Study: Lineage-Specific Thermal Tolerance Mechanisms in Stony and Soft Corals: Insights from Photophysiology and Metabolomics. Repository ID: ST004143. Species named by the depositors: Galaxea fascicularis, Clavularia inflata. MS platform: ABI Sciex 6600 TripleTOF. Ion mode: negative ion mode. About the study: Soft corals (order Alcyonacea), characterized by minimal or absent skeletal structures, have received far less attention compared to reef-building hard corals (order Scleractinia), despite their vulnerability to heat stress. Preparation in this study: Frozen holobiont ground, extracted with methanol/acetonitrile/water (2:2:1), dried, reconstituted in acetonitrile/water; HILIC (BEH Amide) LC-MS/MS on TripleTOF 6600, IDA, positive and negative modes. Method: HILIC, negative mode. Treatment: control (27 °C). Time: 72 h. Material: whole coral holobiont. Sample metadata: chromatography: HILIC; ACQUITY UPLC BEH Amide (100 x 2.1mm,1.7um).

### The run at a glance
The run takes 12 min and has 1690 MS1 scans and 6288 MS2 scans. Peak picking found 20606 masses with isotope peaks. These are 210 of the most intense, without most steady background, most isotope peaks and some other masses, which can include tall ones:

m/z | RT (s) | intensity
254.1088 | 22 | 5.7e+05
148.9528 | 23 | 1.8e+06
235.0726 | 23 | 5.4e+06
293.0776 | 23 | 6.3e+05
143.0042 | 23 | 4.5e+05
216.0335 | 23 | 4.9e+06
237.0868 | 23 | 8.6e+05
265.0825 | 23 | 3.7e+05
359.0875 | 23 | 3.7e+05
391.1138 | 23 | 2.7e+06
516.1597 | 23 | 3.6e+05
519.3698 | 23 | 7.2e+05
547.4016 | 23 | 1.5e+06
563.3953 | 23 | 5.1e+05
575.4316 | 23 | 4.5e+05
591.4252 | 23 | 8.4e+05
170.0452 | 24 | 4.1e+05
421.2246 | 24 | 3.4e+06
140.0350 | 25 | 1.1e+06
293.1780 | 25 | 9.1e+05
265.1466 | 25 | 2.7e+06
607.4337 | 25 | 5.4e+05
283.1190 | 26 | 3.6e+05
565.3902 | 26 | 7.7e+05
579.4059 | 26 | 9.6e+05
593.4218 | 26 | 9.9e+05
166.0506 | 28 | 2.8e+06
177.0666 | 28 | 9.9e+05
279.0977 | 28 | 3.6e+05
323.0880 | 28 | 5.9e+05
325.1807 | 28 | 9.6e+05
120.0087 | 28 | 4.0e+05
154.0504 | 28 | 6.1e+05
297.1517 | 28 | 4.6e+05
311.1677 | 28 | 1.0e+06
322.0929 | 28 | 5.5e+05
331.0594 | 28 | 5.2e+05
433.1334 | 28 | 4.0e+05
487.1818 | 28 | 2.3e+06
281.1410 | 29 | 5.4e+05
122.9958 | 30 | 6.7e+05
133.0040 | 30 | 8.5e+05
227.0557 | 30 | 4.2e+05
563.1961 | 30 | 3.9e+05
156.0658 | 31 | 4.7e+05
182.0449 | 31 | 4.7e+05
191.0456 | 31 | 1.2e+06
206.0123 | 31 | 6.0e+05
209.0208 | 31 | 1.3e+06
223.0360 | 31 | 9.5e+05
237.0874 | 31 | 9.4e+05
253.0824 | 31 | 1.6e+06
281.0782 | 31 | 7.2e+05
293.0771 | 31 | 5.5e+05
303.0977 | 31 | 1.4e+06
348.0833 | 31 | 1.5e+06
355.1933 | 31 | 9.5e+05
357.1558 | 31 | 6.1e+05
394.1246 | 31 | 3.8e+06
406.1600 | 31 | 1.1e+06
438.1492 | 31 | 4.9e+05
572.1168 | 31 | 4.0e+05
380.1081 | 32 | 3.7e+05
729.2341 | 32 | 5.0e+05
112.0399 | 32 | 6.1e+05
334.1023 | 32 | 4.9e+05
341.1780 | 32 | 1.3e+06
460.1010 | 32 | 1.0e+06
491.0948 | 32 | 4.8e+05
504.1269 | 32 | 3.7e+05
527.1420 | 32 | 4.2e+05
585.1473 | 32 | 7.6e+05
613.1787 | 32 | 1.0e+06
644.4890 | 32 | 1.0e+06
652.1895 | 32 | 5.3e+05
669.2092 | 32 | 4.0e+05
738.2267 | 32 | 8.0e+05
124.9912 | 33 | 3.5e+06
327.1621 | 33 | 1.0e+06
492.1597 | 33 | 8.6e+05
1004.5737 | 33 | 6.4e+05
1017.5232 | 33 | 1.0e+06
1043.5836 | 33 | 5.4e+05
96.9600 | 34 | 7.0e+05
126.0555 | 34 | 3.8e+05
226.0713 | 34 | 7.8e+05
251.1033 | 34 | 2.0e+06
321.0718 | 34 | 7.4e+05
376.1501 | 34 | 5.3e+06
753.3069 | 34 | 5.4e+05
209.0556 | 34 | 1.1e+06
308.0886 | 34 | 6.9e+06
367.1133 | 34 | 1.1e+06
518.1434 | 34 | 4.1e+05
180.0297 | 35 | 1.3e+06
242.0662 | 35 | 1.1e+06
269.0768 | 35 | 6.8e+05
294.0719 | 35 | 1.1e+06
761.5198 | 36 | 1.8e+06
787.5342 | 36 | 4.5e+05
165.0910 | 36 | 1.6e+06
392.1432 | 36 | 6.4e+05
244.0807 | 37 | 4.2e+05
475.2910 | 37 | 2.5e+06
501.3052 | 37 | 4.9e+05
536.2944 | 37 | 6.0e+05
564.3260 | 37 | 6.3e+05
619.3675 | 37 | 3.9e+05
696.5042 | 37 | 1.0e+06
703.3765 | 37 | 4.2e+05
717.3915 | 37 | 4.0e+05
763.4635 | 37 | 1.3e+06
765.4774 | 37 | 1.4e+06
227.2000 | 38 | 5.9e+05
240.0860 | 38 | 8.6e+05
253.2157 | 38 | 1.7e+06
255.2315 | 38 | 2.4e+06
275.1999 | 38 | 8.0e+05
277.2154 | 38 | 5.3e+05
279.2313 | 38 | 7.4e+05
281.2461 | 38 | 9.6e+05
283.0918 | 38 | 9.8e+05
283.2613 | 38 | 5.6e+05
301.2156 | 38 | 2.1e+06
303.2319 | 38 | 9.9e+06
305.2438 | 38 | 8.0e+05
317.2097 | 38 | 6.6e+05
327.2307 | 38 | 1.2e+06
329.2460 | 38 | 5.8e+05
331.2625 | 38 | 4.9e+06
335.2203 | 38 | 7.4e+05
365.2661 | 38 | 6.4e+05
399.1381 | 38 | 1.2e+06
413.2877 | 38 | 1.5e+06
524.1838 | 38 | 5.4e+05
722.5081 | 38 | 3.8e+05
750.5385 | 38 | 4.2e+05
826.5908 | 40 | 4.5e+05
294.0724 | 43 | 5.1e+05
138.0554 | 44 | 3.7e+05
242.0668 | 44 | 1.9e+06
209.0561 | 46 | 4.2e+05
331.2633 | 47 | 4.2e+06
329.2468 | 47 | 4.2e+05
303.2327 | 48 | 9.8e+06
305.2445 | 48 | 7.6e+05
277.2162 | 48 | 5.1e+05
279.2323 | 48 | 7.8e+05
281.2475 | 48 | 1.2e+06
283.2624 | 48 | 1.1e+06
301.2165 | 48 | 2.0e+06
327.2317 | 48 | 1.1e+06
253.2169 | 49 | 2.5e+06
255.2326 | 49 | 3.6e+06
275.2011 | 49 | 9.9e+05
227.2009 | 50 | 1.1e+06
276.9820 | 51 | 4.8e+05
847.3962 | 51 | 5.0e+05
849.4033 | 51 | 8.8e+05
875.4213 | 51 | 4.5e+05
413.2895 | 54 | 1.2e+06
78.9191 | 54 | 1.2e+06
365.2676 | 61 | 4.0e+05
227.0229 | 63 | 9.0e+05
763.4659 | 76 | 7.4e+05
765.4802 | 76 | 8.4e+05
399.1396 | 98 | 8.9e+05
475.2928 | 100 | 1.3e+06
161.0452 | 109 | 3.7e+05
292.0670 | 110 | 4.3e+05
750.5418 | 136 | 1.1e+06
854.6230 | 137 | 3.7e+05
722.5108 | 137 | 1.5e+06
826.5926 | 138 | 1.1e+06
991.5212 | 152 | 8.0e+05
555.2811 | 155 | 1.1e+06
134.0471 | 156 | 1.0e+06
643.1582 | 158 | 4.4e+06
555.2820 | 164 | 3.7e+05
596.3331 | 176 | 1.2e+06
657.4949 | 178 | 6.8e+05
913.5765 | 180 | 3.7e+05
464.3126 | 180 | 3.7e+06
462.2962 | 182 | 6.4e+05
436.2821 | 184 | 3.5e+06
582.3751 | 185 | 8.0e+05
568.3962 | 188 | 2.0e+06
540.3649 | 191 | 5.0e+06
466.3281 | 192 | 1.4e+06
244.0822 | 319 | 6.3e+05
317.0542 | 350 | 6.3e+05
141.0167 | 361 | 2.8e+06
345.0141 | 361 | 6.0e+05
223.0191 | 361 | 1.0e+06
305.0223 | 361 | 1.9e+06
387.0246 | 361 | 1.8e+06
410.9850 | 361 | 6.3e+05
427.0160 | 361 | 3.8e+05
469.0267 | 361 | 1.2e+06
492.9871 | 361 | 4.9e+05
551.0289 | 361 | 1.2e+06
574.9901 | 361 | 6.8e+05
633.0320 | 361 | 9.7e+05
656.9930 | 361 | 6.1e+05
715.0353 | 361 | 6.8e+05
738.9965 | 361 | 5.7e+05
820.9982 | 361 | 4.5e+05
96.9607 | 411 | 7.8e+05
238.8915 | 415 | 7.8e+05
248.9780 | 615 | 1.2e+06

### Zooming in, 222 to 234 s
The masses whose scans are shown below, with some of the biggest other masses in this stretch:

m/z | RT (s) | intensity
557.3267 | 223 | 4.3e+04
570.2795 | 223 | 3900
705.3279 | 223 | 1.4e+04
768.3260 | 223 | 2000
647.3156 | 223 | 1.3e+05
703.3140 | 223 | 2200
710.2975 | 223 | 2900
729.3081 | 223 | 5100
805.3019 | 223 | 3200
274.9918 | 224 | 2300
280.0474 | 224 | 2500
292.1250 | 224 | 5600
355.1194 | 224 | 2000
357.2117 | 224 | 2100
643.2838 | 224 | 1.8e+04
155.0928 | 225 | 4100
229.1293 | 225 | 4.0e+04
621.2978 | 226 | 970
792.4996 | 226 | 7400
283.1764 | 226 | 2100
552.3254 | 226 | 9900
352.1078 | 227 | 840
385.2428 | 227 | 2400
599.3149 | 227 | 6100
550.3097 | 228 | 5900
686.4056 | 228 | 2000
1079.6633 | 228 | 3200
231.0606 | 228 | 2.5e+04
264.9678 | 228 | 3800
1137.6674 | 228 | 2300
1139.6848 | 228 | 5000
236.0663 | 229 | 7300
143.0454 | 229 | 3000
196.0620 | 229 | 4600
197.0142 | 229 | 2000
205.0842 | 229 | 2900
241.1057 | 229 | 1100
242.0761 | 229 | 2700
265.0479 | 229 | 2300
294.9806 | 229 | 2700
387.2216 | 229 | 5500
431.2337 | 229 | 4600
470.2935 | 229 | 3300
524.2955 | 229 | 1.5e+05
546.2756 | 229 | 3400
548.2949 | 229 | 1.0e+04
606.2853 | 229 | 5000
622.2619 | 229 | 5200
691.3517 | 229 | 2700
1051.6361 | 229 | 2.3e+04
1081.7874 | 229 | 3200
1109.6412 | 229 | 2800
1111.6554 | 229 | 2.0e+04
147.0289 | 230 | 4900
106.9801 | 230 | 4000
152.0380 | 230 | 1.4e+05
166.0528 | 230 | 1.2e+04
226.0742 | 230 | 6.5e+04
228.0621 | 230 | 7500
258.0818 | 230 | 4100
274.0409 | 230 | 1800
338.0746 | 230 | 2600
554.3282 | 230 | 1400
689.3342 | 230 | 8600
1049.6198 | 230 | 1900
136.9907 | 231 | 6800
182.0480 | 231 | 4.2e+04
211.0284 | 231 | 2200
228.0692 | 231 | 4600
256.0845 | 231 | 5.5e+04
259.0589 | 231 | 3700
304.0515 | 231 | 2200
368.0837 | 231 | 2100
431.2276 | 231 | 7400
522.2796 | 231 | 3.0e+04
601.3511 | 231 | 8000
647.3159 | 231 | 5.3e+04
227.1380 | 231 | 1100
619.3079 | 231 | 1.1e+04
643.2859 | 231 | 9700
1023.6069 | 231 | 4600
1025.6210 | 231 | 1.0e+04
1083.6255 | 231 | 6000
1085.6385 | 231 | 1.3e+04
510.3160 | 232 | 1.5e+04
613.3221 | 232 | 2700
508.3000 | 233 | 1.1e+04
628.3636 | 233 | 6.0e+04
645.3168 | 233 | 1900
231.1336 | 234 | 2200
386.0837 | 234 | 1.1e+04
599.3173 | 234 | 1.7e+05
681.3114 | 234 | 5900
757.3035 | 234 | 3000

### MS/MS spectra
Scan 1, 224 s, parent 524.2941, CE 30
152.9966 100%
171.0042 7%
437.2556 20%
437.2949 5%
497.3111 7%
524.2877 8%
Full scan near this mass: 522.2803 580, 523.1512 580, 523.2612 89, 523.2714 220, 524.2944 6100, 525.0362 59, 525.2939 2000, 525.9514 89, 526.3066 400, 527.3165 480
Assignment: Probably LPS 18:0, C24H48NO9P, as [M-H]-. A better scan would help confirm this. Confidence 0.77.
Peak assignments:
  171.0042 C3H8O6P-
  152.9966 C3H6O5P-

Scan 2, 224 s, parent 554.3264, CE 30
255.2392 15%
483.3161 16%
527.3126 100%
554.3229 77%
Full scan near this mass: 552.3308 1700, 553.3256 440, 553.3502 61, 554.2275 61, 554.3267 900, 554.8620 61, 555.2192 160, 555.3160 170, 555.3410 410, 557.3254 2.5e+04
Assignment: Ion formula probably C26H51NO9P-. The selected precursor is its M+2 isotope peak.

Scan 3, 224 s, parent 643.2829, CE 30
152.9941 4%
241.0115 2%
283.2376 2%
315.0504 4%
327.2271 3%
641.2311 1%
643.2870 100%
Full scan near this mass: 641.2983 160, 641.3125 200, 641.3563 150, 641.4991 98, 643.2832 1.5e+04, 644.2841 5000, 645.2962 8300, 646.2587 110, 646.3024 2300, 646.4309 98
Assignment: Tentative: LPI 22:6 (C31H49O12P, [M-H]-). The chain is known only by its carbons and double bonds.
Peak assignments:
  643.2870 C31H48O12P- (precursor)
  152.9941 C3H6O5P-

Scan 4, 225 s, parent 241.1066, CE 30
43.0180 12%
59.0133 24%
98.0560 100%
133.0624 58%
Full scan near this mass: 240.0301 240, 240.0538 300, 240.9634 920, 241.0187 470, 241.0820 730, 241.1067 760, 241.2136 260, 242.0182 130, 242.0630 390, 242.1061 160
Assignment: Ion formula probably C12H17O5-. A better scan would help confirm this. Much of the strong signal is not assigned to this ion. The spectrum may be mixed.

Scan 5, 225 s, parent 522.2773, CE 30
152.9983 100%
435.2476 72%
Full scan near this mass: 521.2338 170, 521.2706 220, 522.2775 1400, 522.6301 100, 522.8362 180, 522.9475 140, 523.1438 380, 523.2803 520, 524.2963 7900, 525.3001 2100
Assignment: Probably LPS 18:1, C24H46NO9P, as [M-H]-. Confidence 0.82.

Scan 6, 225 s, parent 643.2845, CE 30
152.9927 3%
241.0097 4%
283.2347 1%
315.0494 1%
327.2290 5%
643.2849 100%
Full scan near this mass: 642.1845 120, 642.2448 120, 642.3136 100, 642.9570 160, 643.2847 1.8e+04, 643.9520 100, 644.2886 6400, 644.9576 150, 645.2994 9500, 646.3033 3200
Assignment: Lipid: LPI 22:6 (C31H49O12P, [M-H]-). Double-bond position and branching are not determined.
Peak assignments:
  643.2849 C31H48O12P- (precursor)
  241.0097 C6H10O8P-

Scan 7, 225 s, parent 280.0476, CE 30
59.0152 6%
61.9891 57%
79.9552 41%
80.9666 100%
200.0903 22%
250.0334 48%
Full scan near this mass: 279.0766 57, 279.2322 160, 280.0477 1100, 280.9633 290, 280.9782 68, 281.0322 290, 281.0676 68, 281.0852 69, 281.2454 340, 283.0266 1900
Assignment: Mass differences fit SO3 to 200.0903. Fragments with one fitting formula: 59.0152 C2H3O2-. Formula: undetermined. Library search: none.

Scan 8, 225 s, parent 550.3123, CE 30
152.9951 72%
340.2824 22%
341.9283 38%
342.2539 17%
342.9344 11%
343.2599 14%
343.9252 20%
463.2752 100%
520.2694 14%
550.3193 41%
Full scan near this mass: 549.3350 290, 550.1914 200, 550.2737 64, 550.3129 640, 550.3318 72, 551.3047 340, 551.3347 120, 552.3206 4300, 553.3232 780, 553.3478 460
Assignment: Ion formula probably C26H49NO9P-.

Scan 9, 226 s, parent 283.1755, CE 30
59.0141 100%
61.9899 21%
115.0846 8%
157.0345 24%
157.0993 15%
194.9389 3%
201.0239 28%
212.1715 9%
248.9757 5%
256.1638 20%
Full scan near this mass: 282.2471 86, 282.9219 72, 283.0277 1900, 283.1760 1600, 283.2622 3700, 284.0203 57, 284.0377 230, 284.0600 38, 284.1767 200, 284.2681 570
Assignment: Fragments with one fitting formula: 59.0141 C2H3O2-. Candidate ion formulas, none certain: C13H23N4O3- 0.19; C12H27O7- 0.18. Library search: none. The spectrum may be mixed.

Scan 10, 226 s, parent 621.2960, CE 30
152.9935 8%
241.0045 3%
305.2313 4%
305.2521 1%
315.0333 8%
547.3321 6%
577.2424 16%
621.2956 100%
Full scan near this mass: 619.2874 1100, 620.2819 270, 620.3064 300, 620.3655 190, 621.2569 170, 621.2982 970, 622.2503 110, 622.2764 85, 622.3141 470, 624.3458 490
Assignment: A weak lead: LPI 18:0, C27H53O12P, [M+Na-2H]-. This ion alone may not settle the call. Confidence 0.69.
Peak assignments:
  621.2956 C27H51NaO12P- (precursor)
  577.2424 C24H43NaO12P-
  305.2313 C16H33O5-
  152.9935 CH7NaO5P-

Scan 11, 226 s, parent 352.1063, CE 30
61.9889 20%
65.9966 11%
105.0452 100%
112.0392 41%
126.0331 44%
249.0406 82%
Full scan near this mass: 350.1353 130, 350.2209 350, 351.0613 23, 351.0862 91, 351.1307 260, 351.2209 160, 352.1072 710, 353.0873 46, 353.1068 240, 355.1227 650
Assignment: Candidate ion formulas, none certain: C15H19N3O5P- 0.21. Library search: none.

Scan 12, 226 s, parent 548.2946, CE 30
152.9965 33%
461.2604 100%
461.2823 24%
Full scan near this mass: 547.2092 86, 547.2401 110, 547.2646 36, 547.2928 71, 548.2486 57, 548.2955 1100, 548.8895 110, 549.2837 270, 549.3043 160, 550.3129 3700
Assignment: Ion formula probably C26H47NO9P-. A better scan would help confirm this.

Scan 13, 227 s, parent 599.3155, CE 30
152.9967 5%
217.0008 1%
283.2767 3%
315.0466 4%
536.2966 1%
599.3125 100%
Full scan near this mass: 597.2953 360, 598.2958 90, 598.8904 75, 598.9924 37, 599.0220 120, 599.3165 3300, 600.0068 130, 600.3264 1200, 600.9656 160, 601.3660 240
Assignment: Appears at about the same time as scan 10, and together they fit one molecule, C27H53O12P, as [M+Na-2H]- there and [M-H]- here. A weak lead: LPI 18:0, C27H53O12P, [M-H]-. Confidence 0.59.
Peak assignments:
  599.3125 C27H52O12P- (precursor)
  217.0008 C7H5O8-
  152.9967 C3H6O5P-

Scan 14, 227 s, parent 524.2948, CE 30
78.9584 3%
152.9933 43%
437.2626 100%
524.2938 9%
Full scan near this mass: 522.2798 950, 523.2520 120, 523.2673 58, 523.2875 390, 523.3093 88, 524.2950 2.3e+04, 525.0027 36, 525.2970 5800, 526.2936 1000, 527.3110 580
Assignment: The ion is C24H47NO9P-.

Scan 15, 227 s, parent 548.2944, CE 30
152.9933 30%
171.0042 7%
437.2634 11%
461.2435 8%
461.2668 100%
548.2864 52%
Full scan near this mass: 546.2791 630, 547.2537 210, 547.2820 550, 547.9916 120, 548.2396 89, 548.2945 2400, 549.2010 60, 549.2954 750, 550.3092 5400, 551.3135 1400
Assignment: Candidate ion formulas, none certain: C28H42N3O8- 0.09. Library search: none.

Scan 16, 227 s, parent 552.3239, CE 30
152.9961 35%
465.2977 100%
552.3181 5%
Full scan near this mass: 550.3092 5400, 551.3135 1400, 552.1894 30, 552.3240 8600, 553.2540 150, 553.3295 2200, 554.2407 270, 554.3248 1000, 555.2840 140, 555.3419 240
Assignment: A weak lead: LPS 20:1, C26H50NO9P, [M-H]-. The selected precursor is its M+2 isotope peak. Confidence 0.62.

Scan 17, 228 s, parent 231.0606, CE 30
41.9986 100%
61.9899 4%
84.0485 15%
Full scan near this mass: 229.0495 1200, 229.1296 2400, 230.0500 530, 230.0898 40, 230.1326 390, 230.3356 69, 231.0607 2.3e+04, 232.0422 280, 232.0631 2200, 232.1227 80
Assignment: Ion formula probably C8H11N2O6-. Confidence 0.52.
Peak assignments:
  41.9986 CNO-

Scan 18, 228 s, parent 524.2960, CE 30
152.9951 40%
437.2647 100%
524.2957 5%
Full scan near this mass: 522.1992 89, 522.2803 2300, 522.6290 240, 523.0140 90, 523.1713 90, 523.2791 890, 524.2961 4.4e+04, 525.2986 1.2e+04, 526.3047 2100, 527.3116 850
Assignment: Probably LPS 18:0, C24H48NO9P, as [M-H]-. Confidence 0.82.
Peak assignments:
  524.2957 C24H47NO9P- (precursor)
  437.2647 C21H42O7P-
  152.9951 C3H6O5P-

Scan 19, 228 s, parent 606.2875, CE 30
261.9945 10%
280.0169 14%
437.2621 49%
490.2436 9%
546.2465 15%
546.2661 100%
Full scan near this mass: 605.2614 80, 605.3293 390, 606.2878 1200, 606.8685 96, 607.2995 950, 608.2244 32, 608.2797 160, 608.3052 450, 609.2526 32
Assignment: Mass differences fit C2H4O2 to 546.2661. Candidate ion formulas, none certain: C31H44NO11- 0.22. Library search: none.

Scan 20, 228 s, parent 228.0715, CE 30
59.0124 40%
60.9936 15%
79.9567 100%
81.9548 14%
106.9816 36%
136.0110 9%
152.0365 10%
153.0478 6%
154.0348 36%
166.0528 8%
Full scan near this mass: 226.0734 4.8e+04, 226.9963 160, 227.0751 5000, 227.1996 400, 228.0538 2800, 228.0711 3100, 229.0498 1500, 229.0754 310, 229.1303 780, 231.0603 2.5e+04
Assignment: Fragments with one fitting formula: 59.0124 C2H3O2-. Candidate ion formulas, none certain: C10H14NO3S- 0.37; C7H18NO3S2- 0.11. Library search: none.

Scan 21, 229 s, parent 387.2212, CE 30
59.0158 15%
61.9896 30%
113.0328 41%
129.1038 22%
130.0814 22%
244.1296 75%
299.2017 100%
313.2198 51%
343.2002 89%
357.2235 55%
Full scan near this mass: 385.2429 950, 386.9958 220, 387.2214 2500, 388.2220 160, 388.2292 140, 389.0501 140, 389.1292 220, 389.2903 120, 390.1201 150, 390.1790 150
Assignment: Ion formula probably C17H31N4O6-. A better scan would help confirm this.

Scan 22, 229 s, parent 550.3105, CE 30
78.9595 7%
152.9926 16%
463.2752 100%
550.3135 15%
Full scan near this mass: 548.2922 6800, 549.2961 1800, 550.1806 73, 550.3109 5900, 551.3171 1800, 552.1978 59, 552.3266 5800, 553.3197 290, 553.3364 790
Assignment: The ion is C26H49NO9P-.

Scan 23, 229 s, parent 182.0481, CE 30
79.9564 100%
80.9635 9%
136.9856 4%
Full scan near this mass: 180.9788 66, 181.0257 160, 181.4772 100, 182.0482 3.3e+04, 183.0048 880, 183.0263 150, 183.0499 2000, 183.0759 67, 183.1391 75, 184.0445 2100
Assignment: Likely formula C5H13NO4S ([M-H]-, ion C5H12NO4S-). Confidence 0.91. Class: Organic sulfonic acids and derivatives. A better scan would help confirm this.
Structure candidates for C5H13NO4S [M-H]-, most likely first:
  CN(C)C(O)CCS(=O)(=O)O (in silico), p=13%
  something else, p=87%
Peak assignments:
  80.9635 HO3S-

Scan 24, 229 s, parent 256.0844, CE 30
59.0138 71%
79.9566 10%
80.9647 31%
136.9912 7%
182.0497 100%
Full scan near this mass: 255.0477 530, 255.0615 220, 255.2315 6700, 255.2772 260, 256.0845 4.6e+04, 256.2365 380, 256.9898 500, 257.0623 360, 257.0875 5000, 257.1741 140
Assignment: Candidate ion formulas, none certain: C8H18NO6S- 0.59. If right, neutral C8H19NO6S, [M-H]-. Under C8H18NO6S-: assigned product ions: 182.0497 C5H12NO4S-, 136.9912 C3H5O4S-, 80.9647 HO3S-, 59.0138 C2H3O2-. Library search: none.

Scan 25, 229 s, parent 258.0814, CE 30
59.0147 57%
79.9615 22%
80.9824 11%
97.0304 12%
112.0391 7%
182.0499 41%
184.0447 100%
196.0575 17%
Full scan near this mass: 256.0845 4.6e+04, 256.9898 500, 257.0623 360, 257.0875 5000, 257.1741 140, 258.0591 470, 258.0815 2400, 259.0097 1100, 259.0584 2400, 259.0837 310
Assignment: Fragments with one fitting formula: 59.0147 C2H3O2-. Candidate ion formulas, none certain: C11H16NO4S- 0.18. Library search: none.

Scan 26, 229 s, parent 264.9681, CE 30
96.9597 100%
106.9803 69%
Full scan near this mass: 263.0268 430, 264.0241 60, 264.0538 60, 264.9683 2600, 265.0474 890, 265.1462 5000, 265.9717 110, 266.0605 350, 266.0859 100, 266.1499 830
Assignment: Reads as inorganic or metal-containing ion. Confidence 0.80. The spectrum may be mixed.

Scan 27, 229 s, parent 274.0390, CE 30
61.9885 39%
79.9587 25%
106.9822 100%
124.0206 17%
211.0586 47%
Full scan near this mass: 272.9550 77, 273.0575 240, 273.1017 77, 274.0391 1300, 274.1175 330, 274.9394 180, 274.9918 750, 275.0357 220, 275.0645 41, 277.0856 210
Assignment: Candidate ion formulas, none certain: C10H12NO6S- 0.86. Under C10H12NO6S-: fragment formulas: 211.0586 C10H11O5-, 106.9822 C2H3O3S-. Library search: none.

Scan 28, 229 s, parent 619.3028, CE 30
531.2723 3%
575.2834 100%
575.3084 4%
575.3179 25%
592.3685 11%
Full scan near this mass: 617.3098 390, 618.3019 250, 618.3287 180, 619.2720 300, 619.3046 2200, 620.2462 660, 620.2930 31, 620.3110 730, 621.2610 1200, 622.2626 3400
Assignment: Mass differences fit CO2 to 575.3179. Candidate ion formulas, none certain: C33H48O9P- 0.45. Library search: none.

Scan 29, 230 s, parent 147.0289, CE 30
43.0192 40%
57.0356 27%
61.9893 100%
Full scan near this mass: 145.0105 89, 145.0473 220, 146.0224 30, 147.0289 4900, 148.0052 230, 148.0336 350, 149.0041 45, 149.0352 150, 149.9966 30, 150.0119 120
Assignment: Ion formula probably C5H7O5-. Much of the strong signal is not assigned to this ion.

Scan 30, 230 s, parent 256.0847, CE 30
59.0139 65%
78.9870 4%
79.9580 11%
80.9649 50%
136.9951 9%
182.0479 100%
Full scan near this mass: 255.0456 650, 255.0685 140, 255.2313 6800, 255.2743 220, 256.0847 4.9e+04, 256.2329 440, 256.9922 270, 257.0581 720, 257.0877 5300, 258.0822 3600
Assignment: Candidate ion formulas, none certain: C8H18NO6S- 0.71. If right, neutral C8H19NO6S, [M-H]-. Under C8H18NO6S-: fragments: 182.0479 C5H12NO4S-, 80.9649 HO3S-, 78.9870 CH3O2S-, 59.0139 C2H3O2-. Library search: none.

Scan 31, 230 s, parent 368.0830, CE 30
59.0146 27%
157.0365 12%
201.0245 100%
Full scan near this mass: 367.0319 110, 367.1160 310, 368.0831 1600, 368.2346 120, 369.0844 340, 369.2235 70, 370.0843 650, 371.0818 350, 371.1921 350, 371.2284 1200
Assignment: Fragments with one fitting formula: 59.0146 C2H3O2-. Candidate ion formulas, none certain: C12H18NO12- 0.23. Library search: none.

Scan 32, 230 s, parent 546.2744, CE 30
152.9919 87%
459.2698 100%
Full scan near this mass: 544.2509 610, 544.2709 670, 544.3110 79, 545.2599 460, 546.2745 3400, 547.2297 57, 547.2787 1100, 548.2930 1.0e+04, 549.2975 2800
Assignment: Elutes with scan 1, and together they fit one molecule, C24H48NO9P, as [M-H]- there and [M+Na-2H]- here. A weak lead: LPS 18:0, C24H48NO9P, [M+Na-2H]-. This ion alone may not settle the call. Confidence 0.70.
Peak assignments:
  459.2698 C20H44O9P-
  152.9919 CH7NaO5P-

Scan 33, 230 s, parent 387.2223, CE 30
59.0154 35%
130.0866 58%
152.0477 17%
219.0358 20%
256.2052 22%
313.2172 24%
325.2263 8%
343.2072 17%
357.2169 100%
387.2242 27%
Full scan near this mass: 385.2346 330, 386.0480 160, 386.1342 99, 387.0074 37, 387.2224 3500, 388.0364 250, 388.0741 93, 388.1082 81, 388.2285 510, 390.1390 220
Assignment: Ion formula probably C17H31N4O6-. A better scan would help confirm this. Confidence 0.83.
Peak assignments:
  387.2242 C17H31N4O6- (precursor)
  357.2169 C16H29N4O5-
  325.2263 C16H29N4O3-
  256.2052 C13H26N3O2-
  219.0358 C5H7N4O6-
  130.0866 C6H12NO2-
  59.0154 C2H3O2-

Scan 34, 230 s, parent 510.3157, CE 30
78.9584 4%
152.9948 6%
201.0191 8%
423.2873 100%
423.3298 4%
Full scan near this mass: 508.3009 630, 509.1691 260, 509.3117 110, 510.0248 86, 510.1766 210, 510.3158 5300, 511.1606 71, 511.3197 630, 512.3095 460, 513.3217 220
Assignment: Probably LPS O-18:0, C24H50NO8P, as [M-H]-. Confidence 0.71.
Peak assignments:
  423.2873 C21H44O6P-
  152.9948 C3H6O5P-
  78.9584 O3P-

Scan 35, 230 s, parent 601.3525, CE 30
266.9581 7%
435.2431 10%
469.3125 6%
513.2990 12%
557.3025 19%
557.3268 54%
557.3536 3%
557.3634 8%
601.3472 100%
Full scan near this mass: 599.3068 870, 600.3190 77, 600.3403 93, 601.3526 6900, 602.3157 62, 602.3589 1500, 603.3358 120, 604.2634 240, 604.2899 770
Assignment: Mass differences fit CO2 to 557.3634, C5H8O4 to 469.3125. Formula: undetermined. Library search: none.

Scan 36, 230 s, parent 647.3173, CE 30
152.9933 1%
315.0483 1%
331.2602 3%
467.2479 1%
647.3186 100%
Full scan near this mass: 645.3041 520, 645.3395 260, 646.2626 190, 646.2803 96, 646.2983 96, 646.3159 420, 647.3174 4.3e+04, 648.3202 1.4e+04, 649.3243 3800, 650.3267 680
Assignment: The ion is C31H52O12P-. Confidence 1.00. Class: Glycerophospholipids.
Peak assignments:
  647.3186 C31H52O12P- (precursor)
  331.2602 C22H35O2-

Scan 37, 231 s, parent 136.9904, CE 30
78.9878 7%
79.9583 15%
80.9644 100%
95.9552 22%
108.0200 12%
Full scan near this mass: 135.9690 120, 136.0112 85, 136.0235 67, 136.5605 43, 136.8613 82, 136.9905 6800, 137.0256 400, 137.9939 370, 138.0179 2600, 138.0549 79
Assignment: Likely formula C3H6O4S ([M-H]-, ion C3H5O4S-). Confidence 0.88.
Structure candidates for C3H6O4S [M-H]-, most likely first:
  prop-2-enyl hydrogen sulfate, C=CCOS(=O)(=O)O, p=15%
  3-oxopropane-1-sulfonic acid, O=CCCS(=O)(=O)O, p=5%
  something else, p=80%
Peak assignments:
  80.9644 HO3S-

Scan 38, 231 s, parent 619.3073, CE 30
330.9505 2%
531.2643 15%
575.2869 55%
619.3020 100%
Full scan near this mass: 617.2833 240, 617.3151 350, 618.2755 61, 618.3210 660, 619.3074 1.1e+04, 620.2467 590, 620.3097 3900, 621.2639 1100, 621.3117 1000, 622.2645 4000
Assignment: Candidate ion formulas, none certain: C26H52O14P- 0.44. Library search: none.

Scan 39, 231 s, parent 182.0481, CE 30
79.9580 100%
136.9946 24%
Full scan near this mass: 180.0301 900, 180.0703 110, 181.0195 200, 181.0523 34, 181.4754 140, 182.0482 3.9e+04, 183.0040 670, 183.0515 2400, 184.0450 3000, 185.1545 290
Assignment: Likely formula C5H13NO4S ([M-H]-, ion C5H12NO4S-). Confidence 0.98.
Structure candidates for C5H13NO4S [M-H]-, most likely first:
  CN(C)C(O)CCS(=O)(=O)O (in silico), p=14%
  something else, p=86%

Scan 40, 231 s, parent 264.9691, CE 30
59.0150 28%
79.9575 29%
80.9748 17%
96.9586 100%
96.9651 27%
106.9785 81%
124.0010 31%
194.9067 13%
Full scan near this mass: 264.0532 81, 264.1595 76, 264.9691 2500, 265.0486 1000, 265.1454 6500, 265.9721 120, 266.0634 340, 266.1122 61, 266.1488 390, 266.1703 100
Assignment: Reads as inorganic or metal-containing ion. Confidence 0.80. The spectrum may be mixed.

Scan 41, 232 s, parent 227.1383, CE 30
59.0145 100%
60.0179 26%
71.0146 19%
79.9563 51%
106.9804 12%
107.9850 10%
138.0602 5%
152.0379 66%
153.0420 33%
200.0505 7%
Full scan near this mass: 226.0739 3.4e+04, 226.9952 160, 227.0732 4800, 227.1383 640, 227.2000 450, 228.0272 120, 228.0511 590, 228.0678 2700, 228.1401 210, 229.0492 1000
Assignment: Fragments with one fitting formula: 71.0146 C3H3O2-, 59.0145 C2H3O2-. Formula: undetermined. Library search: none. The spectrum may be mixed.

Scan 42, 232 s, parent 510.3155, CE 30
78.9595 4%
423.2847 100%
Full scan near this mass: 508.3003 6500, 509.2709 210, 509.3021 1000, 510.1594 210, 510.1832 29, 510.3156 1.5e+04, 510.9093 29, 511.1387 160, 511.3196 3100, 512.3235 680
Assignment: A weak lead: LPS O-18:0, C24H50NO8P, [M-H]-. A better scan would help confirm this. Confidence 0.63.
Peak assignments:
  423.2847 C21H44O6P-
  78.9595 O3P-

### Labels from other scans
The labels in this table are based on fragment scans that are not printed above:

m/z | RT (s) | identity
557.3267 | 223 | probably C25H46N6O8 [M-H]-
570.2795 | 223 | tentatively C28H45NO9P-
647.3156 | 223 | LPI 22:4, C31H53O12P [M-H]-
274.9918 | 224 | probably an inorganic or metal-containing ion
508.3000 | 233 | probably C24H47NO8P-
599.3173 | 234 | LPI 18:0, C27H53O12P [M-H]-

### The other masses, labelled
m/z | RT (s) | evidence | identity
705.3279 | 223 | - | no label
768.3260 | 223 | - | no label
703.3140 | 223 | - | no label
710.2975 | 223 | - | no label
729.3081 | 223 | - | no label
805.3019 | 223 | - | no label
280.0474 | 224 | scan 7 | no label
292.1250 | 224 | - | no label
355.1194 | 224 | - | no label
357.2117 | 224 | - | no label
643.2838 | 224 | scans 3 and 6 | LPI 22:6, C31H49O12P [M-H]-
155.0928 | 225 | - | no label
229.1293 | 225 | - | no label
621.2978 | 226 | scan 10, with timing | probably [M+Na-2H]- of the molecule that gives 599.3149 (tentatively LPI 18:0)
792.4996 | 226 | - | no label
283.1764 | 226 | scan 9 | no label
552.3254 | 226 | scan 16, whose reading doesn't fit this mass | no label
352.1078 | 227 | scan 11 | no label
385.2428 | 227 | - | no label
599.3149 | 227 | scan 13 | tentatively LPI 18:0, C27H53O12P [M-H]-
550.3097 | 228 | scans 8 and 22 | tentatively C26H49NO9P-
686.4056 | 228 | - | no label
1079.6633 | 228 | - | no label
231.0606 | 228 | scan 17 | tentatively C8H11N2O6-
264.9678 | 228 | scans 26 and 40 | probably an inorganic or metal-containing ion
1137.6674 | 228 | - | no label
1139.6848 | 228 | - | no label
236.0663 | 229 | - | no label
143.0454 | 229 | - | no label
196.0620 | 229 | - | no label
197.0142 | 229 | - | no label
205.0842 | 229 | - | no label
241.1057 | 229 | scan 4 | tentatively C12H17O5- (the spectrum may be mixed)
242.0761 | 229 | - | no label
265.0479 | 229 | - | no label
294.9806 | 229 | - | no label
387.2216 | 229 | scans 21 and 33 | tentatively C17H31N4O6-
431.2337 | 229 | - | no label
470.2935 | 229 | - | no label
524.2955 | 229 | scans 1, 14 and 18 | likely LPS 18:0, C24H48NO9P [M-H]-
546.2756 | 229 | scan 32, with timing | probably [M+Na-2H]- of the molecule that gives 524.2955 (likely LPS 18:0)
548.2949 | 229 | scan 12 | tentatively C26H47NO9P-
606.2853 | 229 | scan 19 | no label
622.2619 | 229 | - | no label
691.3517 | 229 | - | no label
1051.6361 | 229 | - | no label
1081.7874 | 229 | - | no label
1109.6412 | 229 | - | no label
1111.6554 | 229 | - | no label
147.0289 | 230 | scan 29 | tentatively C5H7O5- (the spectrum may be mixed)
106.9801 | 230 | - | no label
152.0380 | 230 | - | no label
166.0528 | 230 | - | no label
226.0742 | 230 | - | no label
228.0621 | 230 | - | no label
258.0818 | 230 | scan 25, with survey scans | probably an isotope peak of 256.0845
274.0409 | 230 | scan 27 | no label
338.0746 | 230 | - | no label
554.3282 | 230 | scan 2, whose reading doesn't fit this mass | no label
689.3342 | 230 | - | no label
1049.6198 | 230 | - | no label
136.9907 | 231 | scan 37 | probably C3H6O4S [M-H]-
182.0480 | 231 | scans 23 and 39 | probably C5H13NO4S [M-H]-
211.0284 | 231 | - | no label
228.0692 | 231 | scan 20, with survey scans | probably an isotope peak of 226.0742
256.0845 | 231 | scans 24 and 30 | no label
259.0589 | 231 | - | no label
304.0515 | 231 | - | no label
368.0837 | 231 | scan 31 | no label
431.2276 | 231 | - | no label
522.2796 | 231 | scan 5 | likely LPS 18:1, C24H46NO9P [M-H]-
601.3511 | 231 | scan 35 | no label
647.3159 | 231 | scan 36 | C31H52O12P-
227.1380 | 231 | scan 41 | no label
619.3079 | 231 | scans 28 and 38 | no label
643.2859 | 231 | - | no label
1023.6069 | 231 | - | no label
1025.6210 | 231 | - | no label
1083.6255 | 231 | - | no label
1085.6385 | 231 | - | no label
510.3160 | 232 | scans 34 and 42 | likely LPS O-18:0, C24H50NO8P [M-H]-
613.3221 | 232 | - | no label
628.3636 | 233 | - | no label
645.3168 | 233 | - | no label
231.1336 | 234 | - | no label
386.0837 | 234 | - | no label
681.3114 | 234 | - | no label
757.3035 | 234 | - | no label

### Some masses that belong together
- At 227 s, 2 masses probably come from one molecule, tentatively LPI 18:0 (C27H53O12P): 599.3149 [M-H]- and 621.2978 [M+Na-2H]-.
- At 229 s, 2 masses probably come from one molecule, likely LPS 18:0 (C24H48NO9P): 524.2955 [M-H]- and 546.2756 [M+Na-2H]-.